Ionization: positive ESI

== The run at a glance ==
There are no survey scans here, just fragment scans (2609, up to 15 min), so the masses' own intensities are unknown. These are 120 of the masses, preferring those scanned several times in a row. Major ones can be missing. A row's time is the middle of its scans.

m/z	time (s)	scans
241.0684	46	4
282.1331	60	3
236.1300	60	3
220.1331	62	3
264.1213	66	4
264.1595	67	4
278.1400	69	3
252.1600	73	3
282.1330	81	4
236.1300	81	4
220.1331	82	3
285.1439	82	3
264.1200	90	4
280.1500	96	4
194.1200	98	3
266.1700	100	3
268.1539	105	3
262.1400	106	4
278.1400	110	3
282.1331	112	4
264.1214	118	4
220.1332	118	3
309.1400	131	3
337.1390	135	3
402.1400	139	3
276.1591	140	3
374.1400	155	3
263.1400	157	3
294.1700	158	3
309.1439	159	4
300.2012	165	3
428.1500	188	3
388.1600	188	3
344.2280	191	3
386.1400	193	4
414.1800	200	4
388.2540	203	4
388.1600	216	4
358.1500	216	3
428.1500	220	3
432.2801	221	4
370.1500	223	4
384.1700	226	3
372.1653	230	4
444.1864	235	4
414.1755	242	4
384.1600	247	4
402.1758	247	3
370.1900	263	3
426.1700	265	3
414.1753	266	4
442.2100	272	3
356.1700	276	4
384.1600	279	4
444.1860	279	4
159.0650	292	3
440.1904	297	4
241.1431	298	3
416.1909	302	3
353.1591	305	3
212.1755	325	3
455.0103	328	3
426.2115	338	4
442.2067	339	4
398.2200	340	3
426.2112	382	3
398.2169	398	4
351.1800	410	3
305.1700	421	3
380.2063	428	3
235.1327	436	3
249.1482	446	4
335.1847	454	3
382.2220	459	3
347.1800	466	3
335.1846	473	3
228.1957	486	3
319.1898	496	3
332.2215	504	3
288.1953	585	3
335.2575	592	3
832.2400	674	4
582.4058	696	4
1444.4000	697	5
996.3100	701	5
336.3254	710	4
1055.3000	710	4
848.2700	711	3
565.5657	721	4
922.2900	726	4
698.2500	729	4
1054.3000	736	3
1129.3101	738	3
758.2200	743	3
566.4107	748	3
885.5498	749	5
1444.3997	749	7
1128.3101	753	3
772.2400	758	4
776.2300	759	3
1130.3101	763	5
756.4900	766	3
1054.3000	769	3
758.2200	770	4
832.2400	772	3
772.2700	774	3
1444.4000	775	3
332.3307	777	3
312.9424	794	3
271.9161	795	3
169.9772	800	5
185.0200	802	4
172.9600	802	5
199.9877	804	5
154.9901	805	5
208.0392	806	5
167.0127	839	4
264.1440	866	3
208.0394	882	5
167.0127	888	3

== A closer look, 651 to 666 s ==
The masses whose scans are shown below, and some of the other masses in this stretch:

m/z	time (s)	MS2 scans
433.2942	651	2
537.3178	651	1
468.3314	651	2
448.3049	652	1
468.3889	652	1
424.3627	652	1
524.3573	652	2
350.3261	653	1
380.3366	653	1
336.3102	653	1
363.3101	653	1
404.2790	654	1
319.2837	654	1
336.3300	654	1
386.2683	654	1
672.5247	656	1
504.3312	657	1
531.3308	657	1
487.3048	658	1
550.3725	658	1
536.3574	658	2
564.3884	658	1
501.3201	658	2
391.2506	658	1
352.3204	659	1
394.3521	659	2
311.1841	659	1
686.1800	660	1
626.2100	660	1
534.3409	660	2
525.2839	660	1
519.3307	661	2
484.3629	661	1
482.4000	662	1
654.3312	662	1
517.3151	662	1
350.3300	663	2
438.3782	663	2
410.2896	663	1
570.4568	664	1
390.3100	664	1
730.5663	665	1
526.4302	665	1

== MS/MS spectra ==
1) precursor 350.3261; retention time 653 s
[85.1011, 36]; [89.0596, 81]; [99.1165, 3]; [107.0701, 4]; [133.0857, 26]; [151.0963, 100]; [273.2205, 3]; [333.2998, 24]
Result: [M+NH4]+ of C19H40O4; a weak lead is 2-[2-(2-tridecoxyethoxy)ethoxy]ethanol, CCCCCCCCCCCCCOCCOCCOCCO or something close to it. Estimated probability 0.57. Class: Organooxygen compounds.
Fragment ions: 333.2998 = C19H41O4+ loss of NH3 | 151.0963 = C6H15O4+ | 107.0701 = C4H11O3+ | 85.1011 = C6H13+

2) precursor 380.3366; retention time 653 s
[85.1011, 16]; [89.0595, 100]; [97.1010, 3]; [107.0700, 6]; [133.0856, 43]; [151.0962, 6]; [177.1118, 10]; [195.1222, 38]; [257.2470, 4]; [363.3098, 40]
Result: [M+NH4]+ of C20H42O5; probably 3,6,9,12-Tetraoxatetracosan-1-ol, CCCCCCCCCCCCOCCOCCOCCOCCO or a near isomer. Estimated probability 0.83. Class: Organooxygen compounds.
Fragment ions: 363.3098 = C20H43O5+ loss of NH3 | 195.1222 = C8H19O5+ | 151.0962 = C6H15O4+ | 107.0700 = C4H11O3+ | 85.1011 = C6H13+

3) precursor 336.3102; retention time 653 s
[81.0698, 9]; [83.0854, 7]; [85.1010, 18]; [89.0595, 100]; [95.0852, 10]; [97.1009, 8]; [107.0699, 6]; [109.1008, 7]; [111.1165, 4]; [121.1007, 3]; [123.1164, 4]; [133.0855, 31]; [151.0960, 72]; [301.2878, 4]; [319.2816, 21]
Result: [M+NH4]+ of C18H38O4; probably Triethylene Glycol Monododecyl Ether, CCCCCCCCCCCCOCCOCCOCCO or a near isomer. Estimated probability 0.71. Class: Organooxygen compounds.
Fragment ions: 151.0960 = C6H15O4+ | 109.1008 = C8H13+ | 107.0699 = C4H11O3+ | 97.1009 = C7H13+ | 95.0852 = C7H11+ | 85.1010 = C6H13+ | 83.0854 = C6H11+ | 81.0698 = C6H9+

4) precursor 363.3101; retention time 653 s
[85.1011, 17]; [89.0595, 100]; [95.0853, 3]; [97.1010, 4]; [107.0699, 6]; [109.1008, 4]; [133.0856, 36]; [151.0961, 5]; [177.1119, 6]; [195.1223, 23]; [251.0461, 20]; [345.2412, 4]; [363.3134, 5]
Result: Elutes with scan 2, and the two masses fit one molecule, C20H42O5, as [M+NH4]+ there and [M+H]+ here. The ion is then C20H43O5+.
Fragment ions: 363.3134 = precursor | 195.1223 = C8H19O5+ | 151.0961 = C6H15O4+ | 107.0699 = C4H11O3+ | 97.1010 = C7H13+ | 85.1011 = C6H13+

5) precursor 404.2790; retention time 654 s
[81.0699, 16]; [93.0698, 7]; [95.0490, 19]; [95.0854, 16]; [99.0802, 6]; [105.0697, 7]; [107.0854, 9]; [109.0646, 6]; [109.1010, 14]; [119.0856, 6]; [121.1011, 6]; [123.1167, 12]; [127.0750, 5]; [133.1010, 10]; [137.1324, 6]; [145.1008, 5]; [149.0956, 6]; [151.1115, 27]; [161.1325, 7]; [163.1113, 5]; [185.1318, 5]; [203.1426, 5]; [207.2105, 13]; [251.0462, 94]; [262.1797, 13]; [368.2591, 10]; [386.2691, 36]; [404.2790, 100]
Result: Ion formula C24H38NO4+; adduct and structure open. Estimated probability 0.99.
Fragment ions: 404.2790 = precursor | 386.2691 = C24H36NO3+ loss of H2O | 262.1797 = C16H24NO2+ | 207.2105 = C15H27+ | 203.1426 = C14H19O+ | 185.1318 = C14H17+ | 163.1113 = C11H15O+ | 161.1325 = C12H17+ | 151.1115 = C10H15O+ | 149.0956 = C10H13O+ | 145.1008 = C11H13+ | 137.1324 = C10H17+ | 133.1010 = C10H13+ | 127.0750 = C7H11O2+ | 123.1167 = C9H15+ | 121.1011 = C9H13+ | 119.0856 = C9H11+ | 109.1010 = C8H13+ | 109.0646 = C7H9O+ | 107.0854 = C8H11+ | 105.0697 = C8H9+ | 99.0802 = C6H11O+ | 95.0854 = C7H11+ | 95.0490 = C6H7O+ | 93.0698 = C7H9+ | 81.0699 = C6H9+

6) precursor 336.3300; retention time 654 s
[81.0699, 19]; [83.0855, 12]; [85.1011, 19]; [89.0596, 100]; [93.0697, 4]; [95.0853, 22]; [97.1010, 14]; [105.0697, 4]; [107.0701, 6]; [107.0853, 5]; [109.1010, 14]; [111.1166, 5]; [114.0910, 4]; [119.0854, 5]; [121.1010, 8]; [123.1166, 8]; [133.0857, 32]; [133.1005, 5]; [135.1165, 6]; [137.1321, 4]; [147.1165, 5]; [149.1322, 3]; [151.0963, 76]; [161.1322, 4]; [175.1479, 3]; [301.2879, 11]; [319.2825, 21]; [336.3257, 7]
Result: Small ions: 135.1165 C10H15+, 133.1005 C10H13+, 133.0857 C6H13O3+, 123.1166 C9H15+, 121.1010 C9H13+, 111.1166 C8H15+, 109.1010 C8H13+, 107.0701 C4H11O3+, 97.1010 C7H13+, 95.0853 C7H11+, 89.0596 C4H9O2+, 85.1011 C6H13+, 83.0855 C6H11+, 81.0699 C6H9+. Commonly read as 133.0857 (polyethylene glycol unit), 89.0596 (polyethylene glycol unit), though other structures fit.

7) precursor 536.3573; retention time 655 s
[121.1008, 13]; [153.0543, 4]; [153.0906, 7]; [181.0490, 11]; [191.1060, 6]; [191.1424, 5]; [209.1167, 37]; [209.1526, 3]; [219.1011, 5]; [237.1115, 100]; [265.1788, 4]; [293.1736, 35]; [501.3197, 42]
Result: C30H50NO7+; most likely C30H46O7 as [M+NH4]+. No structure assigned. Estimated probability 0.83.
Fragment ions: 501.3197 = C30H45O6+ loss of H2O + NH3 | 293.1736 = C17H25O4+ | 265.1788 = C16H25O3+ | 237.1115 = C13H17O4+ | 219.1011 = C13H15O3+ | 209.1167 = C12H17O3+ | 191.1424 = C13H19O+ | 191.1060 = C12H15O2+ | 181.0490 = C9H9O4+ | 153.0906 = C9H13O2+ | 121.1008 = C9H13+

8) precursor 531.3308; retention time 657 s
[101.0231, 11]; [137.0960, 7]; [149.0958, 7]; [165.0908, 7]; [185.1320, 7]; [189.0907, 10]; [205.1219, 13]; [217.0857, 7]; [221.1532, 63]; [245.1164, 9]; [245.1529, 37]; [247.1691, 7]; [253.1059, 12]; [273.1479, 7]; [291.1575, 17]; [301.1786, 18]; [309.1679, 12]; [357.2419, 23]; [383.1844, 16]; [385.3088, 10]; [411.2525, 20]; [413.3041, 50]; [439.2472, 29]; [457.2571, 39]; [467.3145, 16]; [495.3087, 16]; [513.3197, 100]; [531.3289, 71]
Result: Ion formula C31H47O7+; adduct and structure open. Estimated probability 0.99. Class: Benzene and substituted derivatives.
Fragment ions: 531.3289 = precursor | 513.3197 = C31H45O6+ loss of H2O | 495.3087 = C31H43O5+ loss of 2 H2O | 467.3145 = C30H43O4+ loss of CH2O2 + H2O | 457.2571 = C27H37O6+ loss of C4H10O | 413.3041 = C27H41O3+ | 411.2525 = C26H35O4+ | 385.3088 = C26H41O2+ | 357.2419 = C23H33O3+ | 301.1786 = C19H25O3+ | 273.1479 = C17H21O3+ | 253.1059 = C13H17O5+ | 247.1691 = C16H23O2+ | 245.1529 = C16H21O2+ | 245.1164 = C15H17O3+ | 221.1532 = C14H21O2+ | 217.0857 = C13H13O3+ | 205.1219 = C13H17O2+ | 189.0907 = C12H13O2+ | 185.1320 = C14H17+ | 165.0908 = C10H13O2+ | 149.0958 = C10H13O+ | 137.0960 = C9H13O+ | 101.0231 = C4H5O3+

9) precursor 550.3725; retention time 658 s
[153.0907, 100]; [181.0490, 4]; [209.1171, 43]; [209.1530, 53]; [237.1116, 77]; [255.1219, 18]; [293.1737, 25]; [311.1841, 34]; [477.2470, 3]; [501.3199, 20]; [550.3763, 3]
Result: Ranked ion formulas (unconfirmed): C31H52NO7+, score 0.79. Under C31H52NO7+: peaks explained: 501.3199 C30H45O6+, 311.1841 C17H27O5+, 293.1737 C17H25O4+, 255.1219 C13H19O5+, 237.1116 C13H17O4+, 209.1530 C13H21O2+, 209.1171 C12H17O3+, 181.0490 C9H9O4+, 153.0907 C9H13O2+.

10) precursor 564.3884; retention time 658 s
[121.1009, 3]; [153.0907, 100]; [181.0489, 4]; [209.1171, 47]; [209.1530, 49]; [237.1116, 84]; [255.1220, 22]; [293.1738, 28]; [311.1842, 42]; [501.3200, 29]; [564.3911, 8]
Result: C32H54NO7+; most likely C32H50O7 as [M+NH4]+. No structure assigned. Estimated probability 0.86.
Fragment ions: 564.3911 = precursor | 501.3200 = C30H45O6+ | 311.1842 = C17H27O5+ | 293.1738 = C17H25O4+ | 255.1220 = C13H19O5+ | 237.1116 = C13H17O4+ | 209.1530 = C13H21O2+ | 209.1171 = C12H17O3+ | 153.0907 = C9H13O2+

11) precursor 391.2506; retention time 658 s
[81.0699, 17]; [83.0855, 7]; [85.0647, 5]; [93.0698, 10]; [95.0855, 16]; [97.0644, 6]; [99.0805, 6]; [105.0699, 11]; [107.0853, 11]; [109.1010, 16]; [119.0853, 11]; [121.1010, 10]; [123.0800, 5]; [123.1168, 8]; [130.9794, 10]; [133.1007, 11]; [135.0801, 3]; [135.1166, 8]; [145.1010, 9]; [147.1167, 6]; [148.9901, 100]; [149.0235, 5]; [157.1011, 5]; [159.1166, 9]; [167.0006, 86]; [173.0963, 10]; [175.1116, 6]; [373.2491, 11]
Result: Best ion formula, uncertain: C20H39O5S+. This ion alone may not settle the call. Estimated probability 0.61.
Fragment ions: 175.1116 = C12H15O+ | 173.0963 = C12H13O+ | 167.0006 = C4H7O5S+ | 159.1166 = C12H15+ | 157.1011 = C12H13+ | 148.9901 = C4H5O4S+ | 147.1167 = C11H15+ | 145.1010 = C11H13+ | 135.1166 = C10H15+ | 133.1007 = C10H13+ | 130.9794 = C4H3O3S+ | 123.1168 = C9H15+ | 123.0800 = C8H11O+ | 121.1010 = C9H13+ | 119.0853 = C9H11+ | 109.1010 = C8H13+ | 107.0853 = C8H11+ | 105.0699 = C8H9+ | 99.0805 = C6H11O+ | 97.0644 = C6H9O+ | 95.0855 = C7H11+ | 93.0698 = C7H9+ | 85.0647 = C5H9O+ | 83.0855 = C6H11+ | 81.0699 = C6H9+

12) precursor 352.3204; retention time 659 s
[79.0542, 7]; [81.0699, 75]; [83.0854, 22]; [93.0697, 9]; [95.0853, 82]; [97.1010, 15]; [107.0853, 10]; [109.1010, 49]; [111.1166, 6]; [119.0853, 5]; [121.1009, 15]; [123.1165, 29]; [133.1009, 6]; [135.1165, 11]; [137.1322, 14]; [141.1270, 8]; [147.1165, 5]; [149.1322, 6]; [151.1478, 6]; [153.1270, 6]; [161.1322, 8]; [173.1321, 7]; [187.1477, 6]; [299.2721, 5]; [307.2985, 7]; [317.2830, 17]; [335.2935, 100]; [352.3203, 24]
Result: C22H42NO2+; most likely C22H38O2 as [M+NH4]+. No structure assigned. Estimated probability 0.78.
Fragment ions: 352.3203 = precursor | 335.2935 = C22H39O2+ loss of NH3 | 317.2830 = C22H37O+ loss of H2O + NH3 | 307.2985 = C21H39O+ loss of CH3NO | 299.2721 = C22H35+ loss of 2 H2O + NH3 | 187.1477 = C14H19+ | 173.1321 = C13H17+ | 161.1322 = C12H17+ | 153.1270 = C10H17O+ | 151.1478 = C11H19+ | 149.1322 = C11H17+ | 147.1165 = C11H15+ | 141.1270 = C9H17O+ | 137.1322 = C10H17+ | 135.1165 = C10H15+ | 133.1009 = C10H13+ | 123.1165 = C9H15+ | 121.1009 = C9H13+ | 119.0853 = C9H11+ | 111.1166 = C8H15+ | 109.1010 = C8H13+ | 107.0853 = C8H11+ | 97.1010 = C7H13+ | 95.0853 = C7H11+ | 93.0697 = C7H9+ | 83.0854 = C6H11+ | 81.0699 = C6H9+ | 79.0542 = C6H7+

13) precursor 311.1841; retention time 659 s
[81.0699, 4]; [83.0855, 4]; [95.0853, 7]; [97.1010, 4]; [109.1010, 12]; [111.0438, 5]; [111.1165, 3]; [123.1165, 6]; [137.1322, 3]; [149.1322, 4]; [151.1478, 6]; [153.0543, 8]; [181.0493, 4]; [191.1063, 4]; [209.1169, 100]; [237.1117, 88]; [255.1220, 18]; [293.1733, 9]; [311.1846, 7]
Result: Best ion formula, uncertain: C17H27O5+. Estimated probability 0.83.
Fragment ions: 311.1846 = precursor | 293.1733 = C17H25O4+ loss of H2O | 255.1220 = C13H19O5+ loss of C4H8 | 237.1117 = C13H17O4+ loss of C4H10O | 209.1169 = C12H17O3+ | 191.1063 = C12H15O2+ | 181.0493 = C9H9O4+ | 153.0543 = C8H9O3+ | 151.1478 = C11H19+ | 123.1165 = C9H15+ | 111.0438 = C6H7O2+ | 109.1010 = C8H13+ | 95.0853 = C7H11+ | 83.0855 = C6H11+ | 81.0699 = C6H9+

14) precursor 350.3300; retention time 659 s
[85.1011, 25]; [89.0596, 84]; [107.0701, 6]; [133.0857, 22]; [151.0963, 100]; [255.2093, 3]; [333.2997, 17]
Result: Small ions: 133.0857 C6H13O3+, 107.0701 C4H11O3+, 89.0596 C4H9O2+, 85.1011 C6H13+. Commonly read as 133.0857 (polyethylene glycol unit), 89.0596 (polyethylene glycol unit), though other structures fit.

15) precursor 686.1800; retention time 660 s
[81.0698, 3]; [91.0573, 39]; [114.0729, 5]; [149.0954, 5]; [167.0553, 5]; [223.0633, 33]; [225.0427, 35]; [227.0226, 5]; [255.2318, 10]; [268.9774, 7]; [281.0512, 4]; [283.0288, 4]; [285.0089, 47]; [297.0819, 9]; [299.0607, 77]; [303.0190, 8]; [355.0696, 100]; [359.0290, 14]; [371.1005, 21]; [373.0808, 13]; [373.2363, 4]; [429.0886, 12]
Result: Reads as siloxane background ion. Estimated probability 0.95.

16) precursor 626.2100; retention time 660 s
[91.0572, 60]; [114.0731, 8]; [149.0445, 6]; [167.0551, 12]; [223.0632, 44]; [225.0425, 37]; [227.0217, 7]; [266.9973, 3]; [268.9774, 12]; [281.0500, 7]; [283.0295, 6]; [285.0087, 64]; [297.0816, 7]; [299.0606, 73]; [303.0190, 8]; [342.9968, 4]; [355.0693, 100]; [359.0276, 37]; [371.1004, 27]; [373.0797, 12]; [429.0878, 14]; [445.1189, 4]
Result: Reads as siloxane background ion. Estimated probability 0.95.

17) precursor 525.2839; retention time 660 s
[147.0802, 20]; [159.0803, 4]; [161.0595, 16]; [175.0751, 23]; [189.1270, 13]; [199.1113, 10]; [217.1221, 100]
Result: Ranked ion formulas (unconfirmed): C31H41O7+, score 0.89. Under C31H41O7+: fragments: 217.1221 C14H17O2+, 199.1113 C14H15O+, 189.1270 C13H17O+, 175.0751 C11H11O2+, 161.0595 C10H9O2+, 147.0802 C10H11O+.

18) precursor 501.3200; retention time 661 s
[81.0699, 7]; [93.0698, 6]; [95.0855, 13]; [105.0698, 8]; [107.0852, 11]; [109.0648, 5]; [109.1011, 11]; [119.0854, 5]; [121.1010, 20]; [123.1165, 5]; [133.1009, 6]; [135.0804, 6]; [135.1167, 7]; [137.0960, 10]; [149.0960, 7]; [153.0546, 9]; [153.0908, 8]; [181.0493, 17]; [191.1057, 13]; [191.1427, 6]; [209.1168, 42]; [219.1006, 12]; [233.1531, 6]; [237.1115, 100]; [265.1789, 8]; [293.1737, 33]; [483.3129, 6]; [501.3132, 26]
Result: Appears at about the same time as scan 7, and together they fit one molecule, C30H46O7, as [M+NH4]+ there and [M+H-H2O]+ here. So this ion is probably C30H45O6+.
Fragment ions: 293.1737 = C17H25O4+ | 265.1789 = C16H25O3+ | 237.1115 = C13H17O4+ | 233.1531 = C15H21O2+ | 219.1006 = C13H15O3+ | 209.1168 = C12H17O3+ | 191.1427 = C13H19O+ | 191.1057 = C12H15O2+ | 181.0493 = C9H9O4+ | 153.0908 = C9H13O2+ | 153.0546 = C8H9O3+ | 149.0960 = C10H13O+ | 137.0960 = C9H13O+ | 135.1167 = C10H15+ | 135.0804 = C9H11O+ | 133.1009 = C10H13+ | 123.1165 = C9H15+ | 121.1010 = C9H13+ | 119.0854 = C9H11+ | 109.1011 = C8H13+ | 109.0648 = C7H9O+ | 107.0852 = C8H11+ | 105.0698 = C8H9+ | 95.0855 = C7H11+ | 93.0698 = C7H9+ | 81.0699 = C6H9+

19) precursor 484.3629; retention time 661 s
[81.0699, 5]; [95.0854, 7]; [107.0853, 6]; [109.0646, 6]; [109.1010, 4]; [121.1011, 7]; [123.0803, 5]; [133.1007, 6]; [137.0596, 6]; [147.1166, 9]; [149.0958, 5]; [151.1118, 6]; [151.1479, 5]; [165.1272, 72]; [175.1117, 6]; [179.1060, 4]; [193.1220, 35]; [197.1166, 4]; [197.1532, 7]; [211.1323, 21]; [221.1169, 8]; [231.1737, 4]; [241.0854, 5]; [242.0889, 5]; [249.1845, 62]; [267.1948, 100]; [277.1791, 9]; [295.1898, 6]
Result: C27H50NO6+; most likely C27H46O6 as [M+NH4]+. No structure assigned. Estimated probability 0.88.
Fragment ions: 295.1898 = C17H27O4+ | 267.1948 = C16H27O3+ | 249.1845 = C16H25O2+ | 221.1169 = C13H17O3+ | 211.1323 = C12H19O3+ | 197.1532 = C12H21O2+ | 193.1220 = C12H17O2+ | 175.1117 = C12H15O+ | 165.1272 = C11H17O+ | 151.1479 = C11H19+ | 151.1118 = C10H15O+ | 149.0958 = C10H13O+ | 147.1166 = C11H15+ | 137.0596 = C8H9O2+ | 133.1007 = C10H13+ | 123.0803 = C8H11O+ | 121.1011 = C9H13+ | 109.1010 = C8H13+ | 109.0646 = C7H9O+ | 107.0853 = C8H11+ | 95.0854 = C7H11+ | 81.0699 = C6H9+

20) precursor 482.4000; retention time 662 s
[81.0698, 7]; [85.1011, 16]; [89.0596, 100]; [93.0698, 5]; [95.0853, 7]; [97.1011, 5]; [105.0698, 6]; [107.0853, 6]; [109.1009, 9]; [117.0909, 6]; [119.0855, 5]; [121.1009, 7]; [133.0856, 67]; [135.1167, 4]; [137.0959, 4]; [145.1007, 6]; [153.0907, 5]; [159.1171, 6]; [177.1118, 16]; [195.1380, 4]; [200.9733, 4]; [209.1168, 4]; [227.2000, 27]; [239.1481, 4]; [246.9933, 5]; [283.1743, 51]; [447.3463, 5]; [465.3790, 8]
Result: Small ions: 159.1171 C12H15+, 145.1007 C11H13+, 133.0856 C6H13O3+, 121.1009 C9H13+, 119.0855 C9H11+, 117.0909 C6H13O2+, 109.1009 C8H13+, 107.0853 C8H11+, 105.0698 C8H9+, 97.1011 C7H13+, 95.0853 C7H11+, 93.0698 C7H9+, 89.0596 C4H9O2+, 85.1011 C6H13+, 81.0698 C6H9+. Commonly read as 133.0856 (polyethylene glycol unit), 89.0596 (polyethylene glycol unit), though other structures fit.

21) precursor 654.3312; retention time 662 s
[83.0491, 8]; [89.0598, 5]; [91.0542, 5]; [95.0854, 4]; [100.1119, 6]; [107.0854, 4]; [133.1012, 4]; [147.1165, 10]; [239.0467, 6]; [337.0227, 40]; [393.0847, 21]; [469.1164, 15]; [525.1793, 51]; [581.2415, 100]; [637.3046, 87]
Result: [M+NH4]+ of C33H50O8P2; best candidate, uncertain: CC(C)(C)c1ccc(OP2(=O)OCC3(CO2)COP(=O)(Oc2ccc(C(C)(C)C)cc2C(C)(C)C)OC3)c(C(C)(C)C)c1. Estimated probability 0.65. Class: Organic phosphoric acids and derivatives.
Structure candidates for C33H50O8P2 [M+NH4]+, most likely first: CC(C)(C)c1ccc(OP2(=O)OCC3(CO2)COP(=O)(Oc2ccc(C(C)(C)C)cc2C(C)(C)C)OC3)c(C(C)(C)C)c1, p=0.65 | none of these, p=0.35
Fragment ions: 637.3046 = C33H51O8P2+ loss of NH3 | 581.2415 = C29H43O8P2+ loss of C4H11N | 525.1793 = C25H35O8P2+ | 469.1164 = C21H27O8P2+ | 393.0847 = C15H23O8P2+ | 337.0227 = C11H15O8P2+ | 239.0467 = C11H12O4P+ | 147.1165 = C11H15+ | 133.1012 = C10H13+ | 91.0542 = C7H7+ | 83.0491 = C5H7O+

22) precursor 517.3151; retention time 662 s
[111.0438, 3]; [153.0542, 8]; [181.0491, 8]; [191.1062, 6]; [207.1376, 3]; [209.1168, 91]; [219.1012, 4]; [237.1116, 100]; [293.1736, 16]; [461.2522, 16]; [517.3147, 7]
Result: C30H45O7+; most likely C30H44O7 as [M+H]+. No structure assigned. Estimated probability 0.72.
Fragment ions: 517.3147 = precursor | 461.2522 = C26H37O7+ loss of C4H8 | 293.1736 = C17H25O4+ | 237.1116 = C13H17O4+ | 209.1168 = C12H17O3+ | 191.1062 = C12H15O2+ | 181.0491 = C9H9O4+ | 153.0542 = C8H9O3+

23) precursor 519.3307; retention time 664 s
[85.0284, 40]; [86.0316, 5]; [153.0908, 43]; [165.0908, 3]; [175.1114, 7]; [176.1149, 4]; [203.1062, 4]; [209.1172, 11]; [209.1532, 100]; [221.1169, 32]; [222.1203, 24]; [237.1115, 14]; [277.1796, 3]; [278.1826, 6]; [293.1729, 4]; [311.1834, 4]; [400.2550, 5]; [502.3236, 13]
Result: Comes out with scan 7, and the two masses fit one molecule, C30H46O7, as [M+NH4]+ there and [M+H]+ here. That would make the ion C30H47O7+.
Fragment ions: 237.1115 = C13H17O4+ | 221.1169 = C13H17O3+ | 209.1532 = C13H21O2+ | 209.1172 = C12H17O3+ | 175.1114 = C12H15O+ | 153.0908 = C9H13O2+ | 85.0284 = C4H5O2+

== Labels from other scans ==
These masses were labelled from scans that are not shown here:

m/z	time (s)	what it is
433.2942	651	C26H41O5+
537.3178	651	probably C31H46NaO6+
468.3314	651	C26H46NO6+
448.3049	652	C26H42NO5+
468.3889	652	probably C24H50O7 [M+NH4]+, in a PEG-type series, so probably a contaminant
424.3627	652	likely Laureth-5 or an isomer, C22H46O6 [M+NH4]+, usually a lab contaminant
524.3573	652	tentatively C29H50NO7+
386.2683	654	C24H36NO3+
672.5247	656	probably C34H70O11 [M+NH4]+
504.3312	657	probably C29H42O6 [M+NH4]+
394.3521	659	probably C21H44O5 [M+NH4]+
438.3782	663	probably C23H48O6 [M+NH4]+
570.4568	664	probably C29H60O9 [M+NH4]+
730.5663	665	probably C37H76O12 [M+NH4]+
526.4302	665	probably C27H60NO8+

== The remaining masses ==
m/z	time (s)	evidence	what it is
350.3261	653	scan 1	tentatively 2-[2-(2-tridecoxyethoxy)ethoxy]ethanol or an isomer, C19H40O4 [M+NH4]+, usually a lab contaminant
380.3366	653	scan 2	likely 3,6,9,12-Tetraoxatetracosan-1-ol or an isomer, C20H42O5 [M+NH4]+, usually a lab contaminant
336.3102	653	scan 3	likely Triethylene Glycol Monododecyl Ether or an isomer, C18H38O4 [M+NH4]+, usually a lab contaminant
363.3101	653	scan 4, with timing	probably [M+H]+ of the molecule that gives 380.3366 (likely 3,6,9,12-Tetraoxatetracosan-1-ol or an isomer), usually a lab contaminant
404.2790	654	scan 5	C24H38NO4+
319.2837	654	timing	probably [M+H]+ of the molecule that gives 336.3102 (likely Triethylene Glycol Monododecyl Ether or an isomer), usually a lab contaminant
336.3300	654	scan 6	unlabelled
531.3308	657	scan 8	C31H47O7+
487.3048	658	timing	probably [M+H]+ of the molecule that gives 504.3312 (C29H42O6)
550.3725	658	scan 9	unlabelled
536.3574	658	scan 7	probably C30H46O7 [M+NH4]+
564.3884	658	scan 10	probably C32H50O7 [M+NH4]+
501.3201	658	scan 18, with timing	probably [M+H-H2O]+ of the molecule that gives 536.3574 (C30H46O7)
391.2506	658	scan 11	tentatively C20H39O5S+
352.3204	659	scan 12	probably C22H38O2 [M+NH4]+
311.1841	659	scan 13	tentatively C17H27O5+
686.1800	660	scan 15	probably a siloxane background ion
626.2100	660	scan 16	probably a siloxane background ion
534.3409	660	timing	probably [M+NH4]+ of the molecule that gives 517.3151 (C30H44O7)
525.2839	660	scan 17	unlabelled
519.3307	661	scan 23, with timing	probably [M+H]+ of the molecule that gives 536.3574 (C30H46O7)
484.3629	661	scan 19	probably C27H46O6 [M+NH4]+
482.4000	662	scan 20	unlabelled
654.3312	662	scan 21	tentatively CC(C)(C)c1ccc(OP2(=O)OCC3(CO2)COP(=O)(Oc2ccc(C(C)(C)C)cc2C(C)(C)C)OC3)c(C(C)(C)C)c1, C33H50O8P2 [M+NH4]+, usually a lab contaminant
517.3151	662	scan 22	probably C30H44O7 [M+H]+
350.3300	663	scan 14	unlabelled
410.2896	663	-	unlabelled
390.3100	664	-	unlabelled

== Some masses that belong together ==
- At 653 s, 2 masses probably come from one molecule, likely 3,6,9,12-Tetraoxatetracosan-1-ol or an isomer (C20H42O5), usually a lab contaminant: 380.3366 [M+NH4]+ and 363.3101 [M+H]+.
- At 653 s, 2 masses probably come from one molecule, likely Triethylene Glycol Monododecyl Ether or an isomer (C18H38O4), usually a lab contaminant: 336.3102 [M+NH4]+ and 319.2837 [M+H]+.
- At 657 s, 2 masses probably come from one molecule, C29H42O6: 504.3312 [M+NH4]+ and 487.3048 [M+H]+.
- At 658 s, 3 masses probably come from one molecule, C30H46O7: 536.3574 [M+NH4]+, 519.3307 [M+H]+ and 501.3201 [M+H-H2O]+.
- At 662 s, 2 masses probably come from one molecule, C30H44O7: 517.3151 [M+H]+ and 534.3409 [M+NH4]+.